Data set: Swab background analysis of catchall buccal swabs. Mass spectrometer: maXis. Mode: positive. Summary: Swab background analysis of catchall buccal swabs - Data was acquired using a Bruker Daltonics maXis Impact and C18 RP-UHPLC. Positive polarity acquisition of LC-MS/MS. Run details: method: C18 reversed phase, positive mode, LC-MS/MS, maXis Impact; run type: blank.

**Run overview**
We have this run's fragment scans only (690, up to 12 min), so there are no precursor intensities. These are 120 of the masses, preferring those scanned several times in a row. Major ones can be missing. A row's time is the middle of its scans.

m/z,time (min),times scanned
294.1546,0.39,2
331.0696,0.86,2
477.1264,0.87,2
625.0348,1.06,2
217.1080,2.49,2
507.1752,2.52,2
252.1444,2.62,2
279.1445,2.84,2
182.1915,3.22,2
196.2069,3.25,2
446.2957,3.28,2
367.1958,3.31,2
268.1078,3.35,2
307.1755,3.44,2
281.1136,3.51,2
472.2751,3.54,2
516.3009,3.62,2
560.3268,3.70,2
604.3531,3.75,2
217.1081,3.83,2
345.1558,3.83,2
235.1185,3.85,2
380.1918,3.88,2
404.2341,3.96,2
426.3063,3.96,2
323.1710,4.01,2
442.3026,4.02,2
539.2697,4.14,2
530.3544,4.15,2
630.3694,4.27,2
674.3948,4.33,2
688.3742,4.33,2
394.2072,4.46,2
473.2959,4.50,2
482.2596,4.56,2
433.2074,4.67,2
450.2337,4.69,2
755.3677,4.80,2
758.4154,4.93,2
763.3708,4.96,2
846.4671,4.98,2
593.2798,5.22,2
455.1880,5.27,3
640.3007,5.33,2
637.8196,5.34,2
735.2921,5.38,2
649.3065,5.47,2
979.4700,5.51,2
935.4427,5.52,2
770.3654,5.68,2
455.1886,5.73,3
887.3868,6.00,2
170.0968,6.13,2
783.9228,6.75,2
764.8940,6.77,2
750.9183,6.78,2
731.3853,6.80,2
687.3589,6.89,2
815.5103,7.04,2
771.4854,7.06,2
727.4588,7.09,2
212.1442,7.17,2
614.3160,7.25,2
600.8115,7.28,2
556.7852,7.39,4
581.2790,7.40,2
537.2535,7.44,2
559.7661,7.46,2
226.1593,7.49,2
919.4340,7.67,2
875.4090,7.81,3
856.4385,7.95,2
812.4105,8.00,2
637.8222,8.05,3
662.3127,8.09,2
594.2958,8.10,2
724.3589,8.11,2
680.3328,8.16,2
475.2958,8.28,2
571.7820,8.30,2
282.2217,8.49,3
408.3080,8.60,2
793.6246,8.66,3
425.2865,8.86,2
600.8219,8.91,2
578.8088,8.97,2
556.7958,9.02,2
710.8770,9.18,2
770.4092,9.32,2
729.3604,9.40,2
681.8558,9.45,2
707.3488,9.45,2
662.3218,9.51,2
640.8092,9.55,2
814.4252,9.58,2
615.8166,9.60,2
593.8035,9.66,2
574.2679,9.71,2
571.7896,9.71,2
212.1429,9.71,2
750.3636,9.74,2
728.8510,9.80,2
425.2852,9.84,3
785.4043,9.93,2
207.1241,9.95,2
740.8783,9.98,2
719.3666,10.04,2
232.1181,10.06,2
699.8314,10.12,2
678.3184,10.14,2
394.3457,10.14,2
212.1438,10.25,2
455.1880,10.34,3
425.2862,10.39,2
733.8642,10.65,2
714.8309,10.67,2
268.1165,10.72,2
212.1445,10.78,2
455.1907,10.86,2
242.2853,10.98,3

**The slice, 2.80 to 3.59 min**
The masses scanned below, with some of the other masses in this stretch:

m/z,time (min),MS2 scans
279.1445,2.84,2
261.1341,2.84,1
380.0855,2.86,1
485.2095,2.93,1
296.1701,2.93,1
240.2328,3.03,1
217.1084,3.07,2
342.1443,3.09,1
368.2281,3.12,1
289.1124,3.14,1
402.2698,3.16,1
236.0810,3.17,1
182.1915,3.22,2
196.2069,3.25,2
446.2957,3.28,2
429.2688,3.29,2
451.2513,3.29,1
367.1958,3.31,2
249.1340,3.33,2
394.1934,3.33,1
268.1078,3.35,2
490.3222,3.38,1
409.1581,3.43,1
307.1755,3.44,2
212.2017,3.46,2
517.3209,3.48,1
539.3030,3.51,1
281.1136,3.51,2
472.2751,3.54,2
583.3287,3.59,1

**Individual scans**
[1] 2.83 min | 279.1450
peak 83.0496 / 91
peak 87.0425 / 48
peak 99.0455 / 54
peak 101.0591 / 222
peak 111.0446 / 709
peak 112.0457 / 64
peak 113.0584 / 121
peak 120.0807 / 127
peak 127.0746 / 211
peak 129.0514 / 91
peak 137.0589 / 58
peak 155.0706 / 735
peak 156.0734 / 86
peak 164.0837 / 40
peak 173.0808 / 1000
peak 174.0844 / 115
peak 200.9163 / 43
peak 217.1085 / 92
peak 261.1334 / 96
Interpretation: Ranked ion formulas (unconfirmed): C13H19N4O3+ 0.39. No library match. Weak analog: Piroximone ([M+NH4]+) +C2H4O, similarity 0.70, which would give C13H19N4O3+.

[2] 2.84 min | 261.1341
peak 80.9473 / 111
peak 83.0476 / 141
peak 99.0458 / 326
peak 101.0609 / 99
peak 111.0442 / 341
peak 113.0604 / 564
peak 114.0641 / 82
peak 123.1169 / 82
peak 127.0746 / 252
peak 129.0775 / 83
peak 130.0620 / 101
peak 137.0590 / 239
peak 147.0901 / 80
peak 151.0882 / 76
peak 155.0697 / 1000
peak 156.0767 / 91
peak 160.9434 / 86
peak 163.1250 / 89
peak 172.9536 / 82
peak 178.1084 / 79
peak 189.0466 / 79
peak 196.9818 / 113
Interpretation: Ion formula C12H21O6+; adduct and structure open. Another ion of the same compound would help confirm this.
Peak formulas, by exact mass: 83.0476 C5H7O+ | 99.0458 C5H7O2+ | 101.0609 C5H9O2+ | 111.0442 C6H7O2+ | 113.0604 C6H9O2+ | 123.1169 C9H15+ | 127.0746 C7H11O2+ | 137.0590 C8H9O2+ | 155.0697 C8H11O3+

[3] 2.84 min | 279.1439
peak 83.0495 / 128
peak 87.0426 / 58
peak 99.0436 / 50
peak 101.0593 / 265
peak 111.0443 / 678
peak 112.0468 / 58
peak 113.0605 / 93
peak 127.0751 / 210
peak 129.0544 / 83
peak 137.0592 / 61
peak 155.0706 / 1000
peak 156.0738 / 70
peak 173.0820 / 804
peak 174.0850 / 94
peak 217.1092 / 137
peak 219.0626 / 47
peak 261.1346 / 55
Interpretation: Ion formula C12H23O7+; adduct and structure open. Likely class: Fatty Acyls.
Peak formulas, by exact mass: 83.0495 C5H7O+ | 87.0426 C4H7O2+ | 99.0436 C5H7O2+ | 101.0593 C5H9O2+ | 111.0443 C6H7O2+ | 113.0605 C6H9O2+ | 127.0751 C7H11O2+ | 129.0544 C6H9O3+ | 137.0592 C8H9O2+ | 173.0820 C8H13O4+ | 217.1092 C10H17O5+ | 261.1346 C12H21O6+

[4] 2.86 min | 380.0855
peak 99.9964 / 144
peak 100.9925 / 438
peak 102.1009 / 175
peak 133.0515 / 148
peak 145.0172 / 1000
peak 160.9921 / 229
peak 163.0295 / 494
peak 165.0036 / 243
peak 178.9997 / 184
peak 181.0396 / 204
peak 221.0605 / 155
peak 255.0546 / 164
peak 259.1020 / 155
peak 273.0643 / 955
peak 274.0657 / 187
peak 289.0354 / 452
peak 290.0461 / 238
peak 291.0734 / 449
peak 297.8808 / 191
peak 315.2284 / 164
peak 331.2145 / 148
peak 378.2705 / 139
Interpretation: Low-mass fragments fit 102.1009 C4H12N3+. Ranked ion formulas (unconfirmed): C12H19N3O9P+ 0.18. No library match.

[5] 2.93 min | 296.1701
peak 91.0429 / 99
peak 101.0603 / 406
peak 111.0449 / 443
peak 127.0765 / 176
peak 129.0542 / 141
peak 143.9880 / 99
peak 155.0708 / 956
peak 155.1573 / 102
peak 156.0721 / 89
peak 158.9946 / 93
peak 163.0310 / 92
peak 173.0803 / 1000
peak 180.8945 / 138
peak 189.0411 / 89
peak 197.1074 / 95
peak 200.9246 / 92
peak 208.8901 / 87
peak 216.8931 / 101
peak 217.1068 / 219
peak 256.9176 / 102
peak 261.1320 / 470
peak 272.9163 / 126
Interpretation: Tentative composition C12H26NO7+.
Peak formulas, by exact mass: 101.0603 C5H9O2+ | 111.0449 C6H7O2+ | 127.0765 C7H11O2+ | 129.0542 C6H9O3+ | 155.0708 C8H11O3+ | 217.1068 C10H17O5+ | 261.1320 C12H21O6+
Chance of each structure for C12H22O7 [M+NH4]+: 6-[2-[2-(2-hydroxyethoxy)ethoxy]ethoxy]-6-oxohexanoic acid, O=C(O)CCCCC(=O)OCCOCCOCCO, p=37% | something else, p=63%

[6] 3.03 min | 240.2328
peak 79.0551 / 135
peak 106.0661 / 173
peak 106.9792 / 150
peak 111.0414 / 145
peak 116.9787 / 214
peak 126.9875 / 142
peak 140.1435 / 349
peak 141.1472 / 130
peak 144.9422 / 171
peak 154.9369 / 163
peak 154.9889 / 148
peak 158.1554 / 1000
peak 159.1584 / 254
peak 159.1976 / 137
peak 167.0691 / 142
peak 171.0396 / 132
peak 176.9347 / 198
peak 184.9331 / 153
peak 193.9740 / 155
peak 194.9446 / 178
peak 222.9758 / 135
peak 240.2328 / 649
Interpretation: Tentative composition C15H30NO+. A better scan would help confirm this. Much of the strong signal is not assigned to this ion.

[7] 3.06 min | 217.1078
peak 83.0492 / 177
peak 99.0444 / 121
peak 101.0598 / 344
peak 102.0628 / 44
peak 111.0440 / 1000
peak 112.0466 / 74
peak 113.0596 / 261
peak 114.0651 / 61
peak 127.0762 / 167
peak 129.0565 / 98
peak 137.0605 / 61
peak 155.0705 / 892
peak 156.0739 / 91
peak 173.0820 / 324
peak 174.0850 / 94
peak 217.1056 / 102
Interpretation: Ion formula C10H17O5+; adduct and structure open.
Peak formulas, by exact mass: 83.0492 C5H7O+ | 99.0444 C5H7O2+ | 101.0598 C5H9O2+ | 111.0440 C6H7O2+ | 113.0596 C6H9O2+ | 127.0762 C7H11O2+ | 129.0565 C6H9O3+ | 137.0605 C8H9O2+ | 155.0705 C8H11O3+ | 173.0820 C8H13O4+ | 217.1056 precursor

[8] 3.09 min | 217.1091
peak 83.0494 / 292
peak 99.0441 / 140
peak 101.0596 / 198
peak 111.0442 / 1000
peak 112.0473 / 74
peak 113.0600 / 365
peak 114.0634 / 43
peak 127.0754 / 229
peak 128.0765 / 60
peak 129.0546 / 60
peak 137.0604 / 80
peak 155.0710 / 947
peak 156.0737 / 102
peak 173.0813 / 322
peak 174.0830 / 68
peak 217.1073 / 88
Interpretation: [M+H]+ of C10H16O5; best candidate, uncertain: Lactone G (AA-DEG), O=C1CCCCC(=O)OCCOCCO1. A better scan would help confirm this.
Peak formulas, by exact mass: 83.0494 C5H7O+ | 99.0441 C5H7O2+ | 101.0596 C5H9O2+ | 111.0442 C6H7O2+ | 113.0600 C6H9O2+ | 127.0754 C7H11O2+ | 129.0546 C6H9O3+ | 137.0604 C8H9O2+ | 155.0710 C8H11O3+ | 173.0813 C8H13O4+ | 217.1073 precursor
Chance of each structure for C10H16O5 [M+H]+: Lactone G (AA-DEG), O=C1CCCCC(=O)OCCOCCO1, p=58% | something else, p=42%

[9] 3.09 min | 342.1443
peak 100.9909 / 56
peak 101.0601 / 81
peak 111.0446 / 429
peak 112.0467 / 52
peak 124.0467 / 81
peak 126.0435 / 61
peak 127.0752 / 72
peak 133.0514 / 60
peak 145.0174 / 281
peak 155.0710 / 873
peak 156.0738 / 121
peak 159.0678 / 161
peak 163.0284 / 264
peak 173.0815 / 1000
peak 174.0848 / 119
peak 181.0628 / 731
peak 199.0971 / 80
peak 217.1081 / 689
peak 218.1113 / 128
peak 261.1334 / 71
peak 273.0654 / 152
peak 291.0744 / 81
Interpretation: Ranked ion formulas (unconfirmed): C18H20N3O4+ 0.63. Top candidate: [M+H]+ of C18H19N3O4. If C18H20N3O4+: assigned ions: 199.0971 C10H15O4+, 181.0628 C8H9N2O3+, 173.0815 C8H13O4+, 155.0710 C8H11O3+, 133.0514 C5H9O4+, 127.0752 C7H11O2+, 111.0446 C6H7O2+, 101.0601 C5H9O2+. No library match.

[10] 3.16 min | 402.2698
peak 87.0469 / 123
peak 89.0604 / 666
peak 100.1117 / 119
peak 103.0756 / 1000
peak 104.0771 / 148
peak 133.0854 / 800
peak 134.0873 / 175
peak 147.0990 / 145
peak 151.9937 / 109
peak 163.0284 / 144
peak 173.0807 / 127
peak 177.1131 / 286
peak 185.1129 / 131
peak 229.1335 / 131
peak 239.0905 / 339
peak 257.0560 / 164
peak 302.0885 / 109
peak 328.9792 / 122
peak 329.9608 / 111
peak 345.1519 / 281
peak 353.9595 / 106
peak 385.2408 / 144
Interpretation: [M+NH4]+ of C17H36O9; best candidate, uncertain: COCCOCCOCCOCCOCCOCCOCCOCCO.
Peak formulas, by exact mass: 89.0604 C4H9O2+ | 103.0756 C5H11O2+ | 133.0854 C6H13O3+ | 173.0807 C8H13O4+ | 177.1131 C8H17O4+ | 385.2408 C17H37O9+
Chance of each structure for C17H36O9 [M+NH4]+: COCCOCCOCCOCCOCCOCCOCCOCCO, p=51% | something else, p=49%

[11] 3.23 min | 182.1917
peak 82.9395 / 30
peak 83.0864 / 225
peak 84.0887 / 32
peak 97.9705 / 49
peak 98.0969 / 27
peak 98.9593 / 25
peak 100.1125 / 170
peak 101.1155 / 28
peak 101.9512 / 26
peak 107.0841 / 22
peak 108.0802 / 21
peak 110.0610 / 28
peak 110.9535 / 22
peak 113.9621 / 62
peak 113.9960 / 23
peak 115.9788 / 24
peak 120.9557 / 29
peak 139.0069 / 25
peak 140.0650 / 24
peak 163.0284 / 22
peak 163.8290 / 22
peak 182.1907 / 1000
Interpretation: Tentative composition C12H24N+.
Peak formulas, by exact mass: 83.0864 C6H11+ | 98.0969 C6H12N+ | 100.1125 C6H14N+ | 182.1907 precursor

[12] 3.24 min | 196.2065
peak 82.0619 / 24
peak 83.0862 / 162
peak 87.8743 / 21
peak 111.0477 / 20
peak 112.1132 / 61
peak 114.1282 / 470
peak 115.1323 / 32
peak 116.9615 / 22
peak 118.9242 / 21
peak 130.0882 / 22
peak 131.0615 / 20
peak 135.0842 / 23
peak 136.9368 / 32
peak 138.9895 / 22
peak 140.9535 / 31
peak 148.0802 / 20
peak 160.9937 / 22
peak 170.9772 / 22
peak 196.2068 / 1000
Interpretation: Likely N,N-Dicyclohexylmethylamine, CN(C1CCCCC1)C1CCCCC1 (C13H25N, [M+H]+).
Peak formulas, by exact mass: 83.0862 C6H11+ (piece *C1CCCCC1) | 112.1132 C7H14N+ (piece *N(C)C1CCCCC1) | 114.1282 C7H16N+ (piece *N(C)C1CCCCC1) | 196.2068 precursor
Chance of each structure for C13H25N [M+H]+: N,N-Dicyclohexylmethylamine, CN(C1CCCCC1)C1CCCCC1, p=84% | something else, p=16%

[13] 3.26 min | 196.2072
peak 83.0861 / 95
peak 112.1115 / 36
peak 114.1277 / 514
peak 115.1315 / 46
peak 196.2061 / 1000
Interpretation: Likely N,N-Dicyclohexylmethylamine, CN(C1CCCCC1)C1CCCCC1 (C13H25N, [M+H]+). A better scan would help confirm this.
Peak formulas, by exact mass: 83.0861 C6H11+ (piece *C1CCCCC1) | 112.1115 C7H14N+ (piece *N(C)C1CCCCC1) | 114.1277 C7H16N+ (piece *N(C)C1CCCCC1) | 196.2061 precursor
Chance of each structure for C13H25N [M+H]+: N,N-Dicyclohexylmethylamine, CN(C1CCCCC1)C1CCCCC1, p=78% | something else, p=22%

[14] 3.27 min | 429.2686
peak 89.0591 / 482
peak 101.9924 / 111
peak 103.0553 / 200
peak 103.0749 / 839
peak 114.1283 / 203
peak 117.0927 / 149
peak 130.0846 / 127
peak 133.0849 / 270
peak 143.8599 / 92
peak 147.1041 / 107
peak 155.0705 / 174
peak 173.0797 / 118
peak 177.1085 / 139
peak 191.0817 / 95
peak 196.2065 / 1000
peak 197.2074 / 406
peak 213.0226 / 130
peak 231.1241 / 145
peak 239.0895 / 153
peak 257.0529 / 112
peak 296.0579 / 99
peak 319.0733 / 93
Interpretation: Ion formula C19H41O10+; adduct and structure open. Another ion of the same compound would help confirm this.
Peak formulas, by exact mass: 89.0591 C4H9O2+ | 103.0553 C8H7+ | 103.0749 C5H11O2+ | 117.0927 C6H13O2+ | 133.0849 C6H13O3+ | 155.0705 C8H11O3+ | 173.0797 C8H13O4+ | 213.0226 C5H9O9+ | 231.1241 C11H19O5+

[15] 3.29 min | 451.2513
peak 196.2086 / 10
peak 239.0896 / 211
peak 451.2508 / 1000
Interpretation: [M+Na]+ of C19H40O10; best candidate, uncertain: nonaethylene glycol monomethyl ether, COCCOCCOCCOCCOCCOCCOCCOCCOCCO. Likely class: Organooxygen compounds. Another ion of the same compound would help confirm this.

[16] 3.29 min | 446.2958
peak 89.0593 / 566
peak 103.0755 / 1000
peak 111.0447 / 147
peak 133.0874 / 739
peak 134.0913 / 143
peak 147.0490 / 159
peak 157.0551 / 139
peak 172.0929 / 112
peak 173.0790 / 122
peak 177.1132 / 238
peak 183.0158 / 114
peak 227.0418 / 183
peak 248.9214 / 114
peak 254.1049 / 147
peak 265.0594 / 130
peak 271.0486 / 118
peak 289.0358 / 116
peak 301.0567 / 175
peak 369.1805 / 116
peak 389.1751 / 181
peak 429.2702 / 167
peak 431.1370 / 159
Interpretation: Appears at about the same time as scan 15, and the two masses fit one molecule, C19H40O10, as [M+Na]+ there and [M+NH4]+ here. The ion is then C19H44NO10+.

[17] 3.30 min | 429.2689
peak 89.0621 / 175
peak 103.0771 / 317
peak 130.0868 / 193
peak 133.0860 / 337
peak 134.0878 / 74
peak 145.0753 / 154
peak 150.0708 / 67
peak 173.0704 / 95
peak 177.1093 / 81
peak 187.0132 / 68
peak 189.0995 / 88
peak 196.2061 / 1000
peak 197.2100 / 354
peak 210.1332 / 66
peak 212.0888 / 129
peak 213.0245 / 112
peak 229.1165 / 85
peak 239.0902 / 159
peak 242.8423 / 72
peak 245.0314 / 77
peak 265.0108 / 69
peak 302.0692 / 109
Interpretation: Comes out with scan 15, and the two masses fit one molecule, C19H40O10, as [M+Na]+ there and [M+H]+ here. The ion is then C19H41O10+.

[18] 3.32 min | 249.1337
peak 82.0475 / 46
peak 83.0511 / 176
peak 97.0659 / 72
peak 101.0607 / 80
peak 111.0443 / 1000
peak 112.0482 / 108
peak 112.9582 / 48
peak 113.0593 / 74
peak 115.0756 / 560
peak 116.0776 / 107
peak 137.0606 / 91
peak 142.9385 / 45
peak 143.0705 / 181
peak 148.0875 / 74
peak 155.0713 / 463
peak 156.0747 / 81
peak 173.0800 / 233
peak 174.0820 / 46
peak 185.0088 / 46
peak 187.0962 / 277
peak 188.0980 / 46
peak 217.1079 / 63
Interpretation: C11H21O6+; most likely C11H20O6 as [M+H]+. No structure assigned.
Peak formulas, by exact mass: 83.0511 C5H7O+ | 97.0659 C6H9O+ | 101.0607 C5H9O2+ | 111.0443 C6H7O2+ | 113.0593 C6H9O2+ | 115.0756 C6H11O2+ | 137.0606 C8H9O2+ | 143.0705 C7H11O3+ | 155.0713 C8H11O3+ | 173.0800 C8H13O4+ | 187.0962 C9H15O4+ | 217.1079 C10H17O5+
Chance of each structure for C11H20O6 [M+H]+: 6-O-[2-(2-hydroxyethoxy)ethyl] 1-O-methyl hexanedioate, COC(=O)CCCCC(=O)OCCOCCO (in silico), p=13% | O=C(O)CCCCCC(=O)OCCOCCO (in silico), p=4% | something else, p=83%

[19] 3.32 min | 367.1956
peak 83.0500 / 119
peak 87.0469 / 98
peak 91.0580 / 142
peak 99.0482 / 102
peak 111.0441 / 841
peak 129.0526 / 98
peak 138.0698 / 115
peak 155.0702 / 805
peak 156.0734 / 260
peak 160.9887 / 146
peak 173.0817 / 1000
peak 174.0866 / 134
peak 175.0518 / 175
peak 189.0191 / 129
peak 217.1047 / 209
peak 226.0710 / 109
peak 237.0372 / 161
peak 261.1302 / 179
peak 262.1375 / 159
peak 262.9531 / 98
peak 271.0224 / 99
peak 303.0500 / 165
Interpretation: Tentative composition C16H31O9+.
Peak formulas, by exact mass: 83.0500 C5H7O+ | 111.0441 C6H7O2+ | 155.0702 C8H11O3+ | 173.0817 C8H13O4+
Chance of each structure for C16H30O9 [M+H]+: O=C(O)CCCCC(=O)OCCOCCOCCOCCOCCO, p=20% | something else, p=80%

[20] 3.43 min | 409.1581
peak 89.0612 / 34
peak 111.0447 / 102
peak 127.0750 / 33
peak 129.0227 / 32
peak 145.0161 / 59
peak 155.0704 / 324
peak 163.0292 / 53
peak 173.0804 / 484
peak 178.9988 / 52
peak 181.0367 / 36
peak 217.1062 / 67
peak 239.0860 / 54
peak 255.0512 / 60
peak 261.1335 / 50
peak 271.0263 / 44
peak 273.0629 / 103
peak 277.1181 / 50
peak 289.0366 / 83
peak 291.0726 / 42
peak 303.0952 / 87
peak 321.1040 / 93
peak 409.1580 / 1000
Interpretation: Losses from the precursor: C5H8O4 to 277.1181. Low-mass fragments fit 89.0612 C4H9O2+. No formula scored well. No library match.

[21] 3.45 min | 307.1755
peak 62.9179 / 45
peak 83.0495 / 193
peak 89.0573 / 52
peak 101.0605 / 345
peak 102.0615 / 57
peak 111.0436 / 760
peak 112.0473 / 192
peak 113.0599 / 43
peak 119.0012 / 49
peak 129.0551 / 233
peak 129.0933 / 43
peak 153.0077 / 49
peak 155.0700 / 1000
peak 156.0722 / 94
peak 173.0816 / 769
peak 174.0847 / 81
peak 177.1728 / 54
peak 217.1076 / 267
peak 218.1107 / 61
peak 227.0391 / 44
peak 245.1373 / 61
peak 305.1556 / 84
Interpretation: C14H27O7+; most likely C14H26O7 as [M+H]+. No structure assigned. Likely class: Fatty Acyls.
Peak formulas, by exact mass: 83.0495 C5H7O+ | 101.0605 C5H9O2+ | 111.0436 C6H7O2+ | 113.0599 C6H9O2+ | 129.0551 C6H9O3+ | 155.0700 C8H11O3+ | 173.0816 C8H13O4+ | 217.1076 C10H17O5+ | 245.1373 C12H21O5+

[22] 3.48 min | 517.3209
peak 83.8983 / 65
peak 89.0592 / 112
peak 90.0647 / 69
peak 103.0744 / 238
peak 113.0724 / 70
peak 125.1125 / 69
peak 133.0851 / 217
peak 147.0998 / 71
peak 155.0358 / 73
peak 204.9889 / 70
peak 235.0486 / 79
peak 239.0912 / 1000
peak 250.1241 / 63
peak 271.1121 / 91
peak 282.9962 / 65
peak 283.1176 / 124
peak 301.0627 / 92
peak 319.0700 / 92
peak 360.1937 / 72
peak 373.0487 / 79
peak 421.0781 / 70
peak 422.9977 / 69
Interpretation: [M+H]+ of C23H48O12; best candidate, uncertain: COCCOCCOCCOCCOCCOCCOCCOCCOCCOCCOCCO.
Peak formulas, by exact mass: 89.0592 C4H9O2+ | 103.0744 C5H11O2+ | 133.0851 C6H13O3+ | 155.0358 C7H7O4+ | 239.0912 C12H15O5+ | 283.1176 C14H19O6+
Chance of each structure for C23H48O12 [M+H]+: COCCOCCOCCOCCOCCOCCOCCOCCOCCOCCOCCO, p=51% | something else, p=49%

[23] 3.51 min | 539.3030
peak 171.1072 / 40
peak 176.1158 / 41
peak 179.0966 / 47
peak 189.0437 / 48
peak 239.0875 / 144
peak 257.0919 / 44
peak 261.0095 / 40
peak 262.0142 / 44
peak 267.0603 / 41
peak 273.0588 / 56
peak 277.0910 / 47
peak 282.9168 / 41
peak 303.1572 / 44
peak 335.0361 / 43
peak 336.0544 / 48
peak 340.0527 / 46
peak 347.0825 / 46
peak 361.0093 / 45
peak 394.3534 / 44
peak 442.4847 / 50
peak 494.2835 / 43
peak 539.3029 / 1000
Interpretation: Comes out with scan 22, and the two masses fit one molecule, C23H48O12, as [M+H]+ there and [M+Na]+ here. So this ion is probably C23H48NaO12+.

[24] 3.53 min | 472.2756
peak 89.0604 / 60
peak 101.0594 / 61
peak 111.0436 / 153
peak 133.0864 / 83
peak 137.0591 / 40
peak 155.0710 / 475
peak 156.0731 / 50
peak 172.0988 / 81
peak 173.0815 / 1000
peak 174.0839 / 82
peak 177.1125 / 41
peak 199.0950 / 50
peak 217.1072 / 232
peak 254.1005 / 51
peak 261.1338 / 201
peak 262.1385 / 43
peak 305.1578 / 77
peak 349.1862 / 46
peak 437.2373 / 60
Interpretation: [M+NH4]+ of C20H38O11; a weak lead is O=C(O)CCCCC(=O)OCCOCCOCCOCCOCCOCCOCCO or something close to it.
Peak formulas, by exact mass: 89.0604 C4H9O2+ | 101.0594 C5H9O2+ | 111.0436 C6H7O2+ | 133.0864 C6H13O3+ | 137.0591 C8H9O2+ | 155.0710 C8H11O3+ | 172.0988 C8H14NO3+ | 173.0815 C8H13O4+ | 177.1125 C8H17O4+ | 199.0950 C10H15O4+ | 217.1072 C10H17O5+ | 437.2373 C20H37O10+
Chance of each structure for C20H38O11 [M+NH4]+: O=C(O)CCCCC(=O)OCCOCCOCCOCCOCCOCCOCCO, p=42% | something else, p=58%

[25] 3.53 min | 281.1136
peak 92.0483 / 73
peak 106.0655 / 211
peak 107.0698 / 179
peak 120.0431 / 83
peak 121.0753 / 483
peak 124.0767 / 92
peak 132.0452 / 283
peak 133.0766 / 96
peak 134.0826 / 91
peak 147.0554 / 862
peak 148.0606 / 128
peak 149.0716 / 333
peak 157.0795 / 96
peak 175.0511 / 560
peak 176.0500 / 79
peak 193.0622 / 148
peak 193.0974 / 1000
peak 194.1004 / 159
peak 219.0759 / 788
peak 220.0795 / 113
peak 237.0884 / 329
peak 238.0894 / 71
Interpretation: C13H17N2O5+; most likely C13H16N2O5 as [M+H]+. No structure assigned.
Peak formulas, by exact mass: 92.0483 C6H6N+ | 106.0655 C7H8N+ | 107.0698 C4H11O3+ | 120.0431 C7H6NO+ | 121.0753 C7H9N2+ | 124.0767 C7H10NO+ | 132.0452 C8H6NO+ | 133.0766 C8H9N2+ | 134.0826 C5H12NO3+ | 147.0554 C8H7N2O+ | 149.0716 C8H9N2O+ | 175.0511 C9H7N2O2+ | 193.0622 C9H9N2O3+ | 193.0974 C10H13N2O2+ | 219.0759 C11H11N2O3+ | 237.0884 C11H13N2O4+
Chance of each structure: Cc1ccc(NC(=O)OCCO)cc1NC(=O)OCCO as [M+H-H2O]+, p=11% | C=COC(=O)Nc1cc(NC(=O)OCCO)ccc1C as [M+H]+ (in silico), p=3% | something else, p=86%

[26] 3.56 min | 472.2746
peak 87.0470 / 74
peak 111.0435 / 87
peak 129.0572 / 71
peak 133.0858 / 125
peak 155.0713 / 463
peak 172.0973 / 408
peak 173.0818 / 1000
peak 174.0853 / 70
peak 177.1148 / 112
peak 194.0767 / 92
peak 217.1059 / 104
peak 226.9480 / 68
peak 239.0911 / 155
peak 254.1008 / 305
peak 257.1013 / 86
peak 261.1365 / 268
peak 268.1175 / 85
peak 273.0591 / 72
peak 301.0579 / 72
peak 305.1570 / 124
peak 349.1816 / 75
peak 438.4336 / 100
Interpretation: Tentative composition C20H42NO11+.
Peak formulas, by exact mass: 111.0435 C6H7O2+ | 133.0858 C6H13O3+ | 155.0713 C8H11O3+ | 172.0973 C8H14NO3+ | 173.0818 C8H13O4+ | 217.1059 C10H17O5+ | 239.0911 C12H15O5+ | 254.1008 C12H16NO5+ | 257.1013 C12H17O6+

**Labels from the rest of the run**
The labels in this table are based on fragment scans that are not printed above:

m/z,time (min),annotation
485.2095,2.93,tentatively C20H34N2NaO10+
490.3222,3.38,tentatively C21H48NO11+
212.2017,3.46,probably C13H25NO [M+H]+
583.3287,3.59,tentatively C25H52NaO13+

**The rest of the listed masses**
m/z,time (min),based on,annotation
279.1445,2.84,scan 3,C12H23O7+
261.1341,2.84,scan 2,probably C12H21O6+
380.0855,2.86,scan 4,unknown
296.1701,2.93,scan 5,tentatively C12H26NO7+
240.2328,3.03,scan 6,tentatively C15H30NO+ (the spectrum may be mixed)
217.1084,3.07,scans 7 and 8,"tentatively Lactone G (AA-DEG), C10H16O5 [M+H]+, usually a lab contaminant"
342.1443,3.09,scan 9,unknown
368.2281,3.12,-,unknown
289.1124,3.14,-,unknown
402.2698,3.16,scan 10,"tentatively COCCOCCOCCOCCOCCOCCOCCOCCO, C17H36O9 [M+NH4]+, usually a lab contaminant"
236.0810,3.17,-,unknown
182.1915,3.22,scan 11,tentatively C12H24N+
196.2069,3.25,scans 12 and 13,"likely N,N-Dicyclohexylmethylamine, C13H25N [M+H]+, usually a lab contaminant"
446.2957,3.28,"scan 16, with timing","probably [M+NH4]+ of the molecule that gives 451.2513 (tentatively nonaethylene glycol monomethyl ether), usually a lab contaminant"
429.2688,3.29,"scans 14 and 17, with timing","probably [M+H]+ of the molecule that gives 451.2513 (tentatively nonaethylene glycol monomethyl ether), usually a lab contaminant"
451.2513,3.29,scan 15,"tentatively nonaethylene glycol monomethyl ether, C19H40O10 [M+Na]+, usually a lab contaminant"
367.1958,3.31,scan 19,tentatively C16H31O9+
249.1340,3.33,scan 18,probably C11H20O6 [M+H]+
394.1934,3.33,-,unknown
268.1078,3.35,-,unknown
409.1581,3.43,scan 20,unknown
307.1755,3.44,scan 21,probably C14H26O7 [M+H]+
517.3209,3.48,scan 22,"tentatively COCCOCCOCCOCCOCCOCCOCCOCCOCCOCCOCCO, C23H48O12 [M+H]+, usually a lab contaminant"
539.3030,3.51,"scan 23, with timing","probably [M+Na]+ of the molecule that gives 517.3209 (tentatively COCCOCCOCCOCCOCCOCCOCCOCCOCCOCCOCCO), usually a lab contaminant"
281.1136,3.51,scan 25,probably C13H16N2O5 [M+H]+
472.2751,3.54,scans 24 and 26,"tentatively O=C(O)CCCCC(=O)OCCOCCOCCOCCOCCOCCOCCO or an isomer, C20H38O11 [M+NH4]+, usually a lab contaminant"

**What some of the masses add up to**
- At 3.29 min, 3 masses probably come from one molecule, tentatively nonaethylene glycol monomethyl ether (C19H40O10), usually a lab contaminant: 451.2513 [M+Na]+, 429.2688 [M+H]+ and 446.2957 [M+NH4]+.
- At 3.48 min, 2 masses probably come from one molecule, tentatively COCCOCCOCCOCCOCCOCCOCCOCCOCCOCCOCCO (C23H48O12), usually a lab contaminant: 517.3209 [M+H]+ and 539.3030 [M+Na]+.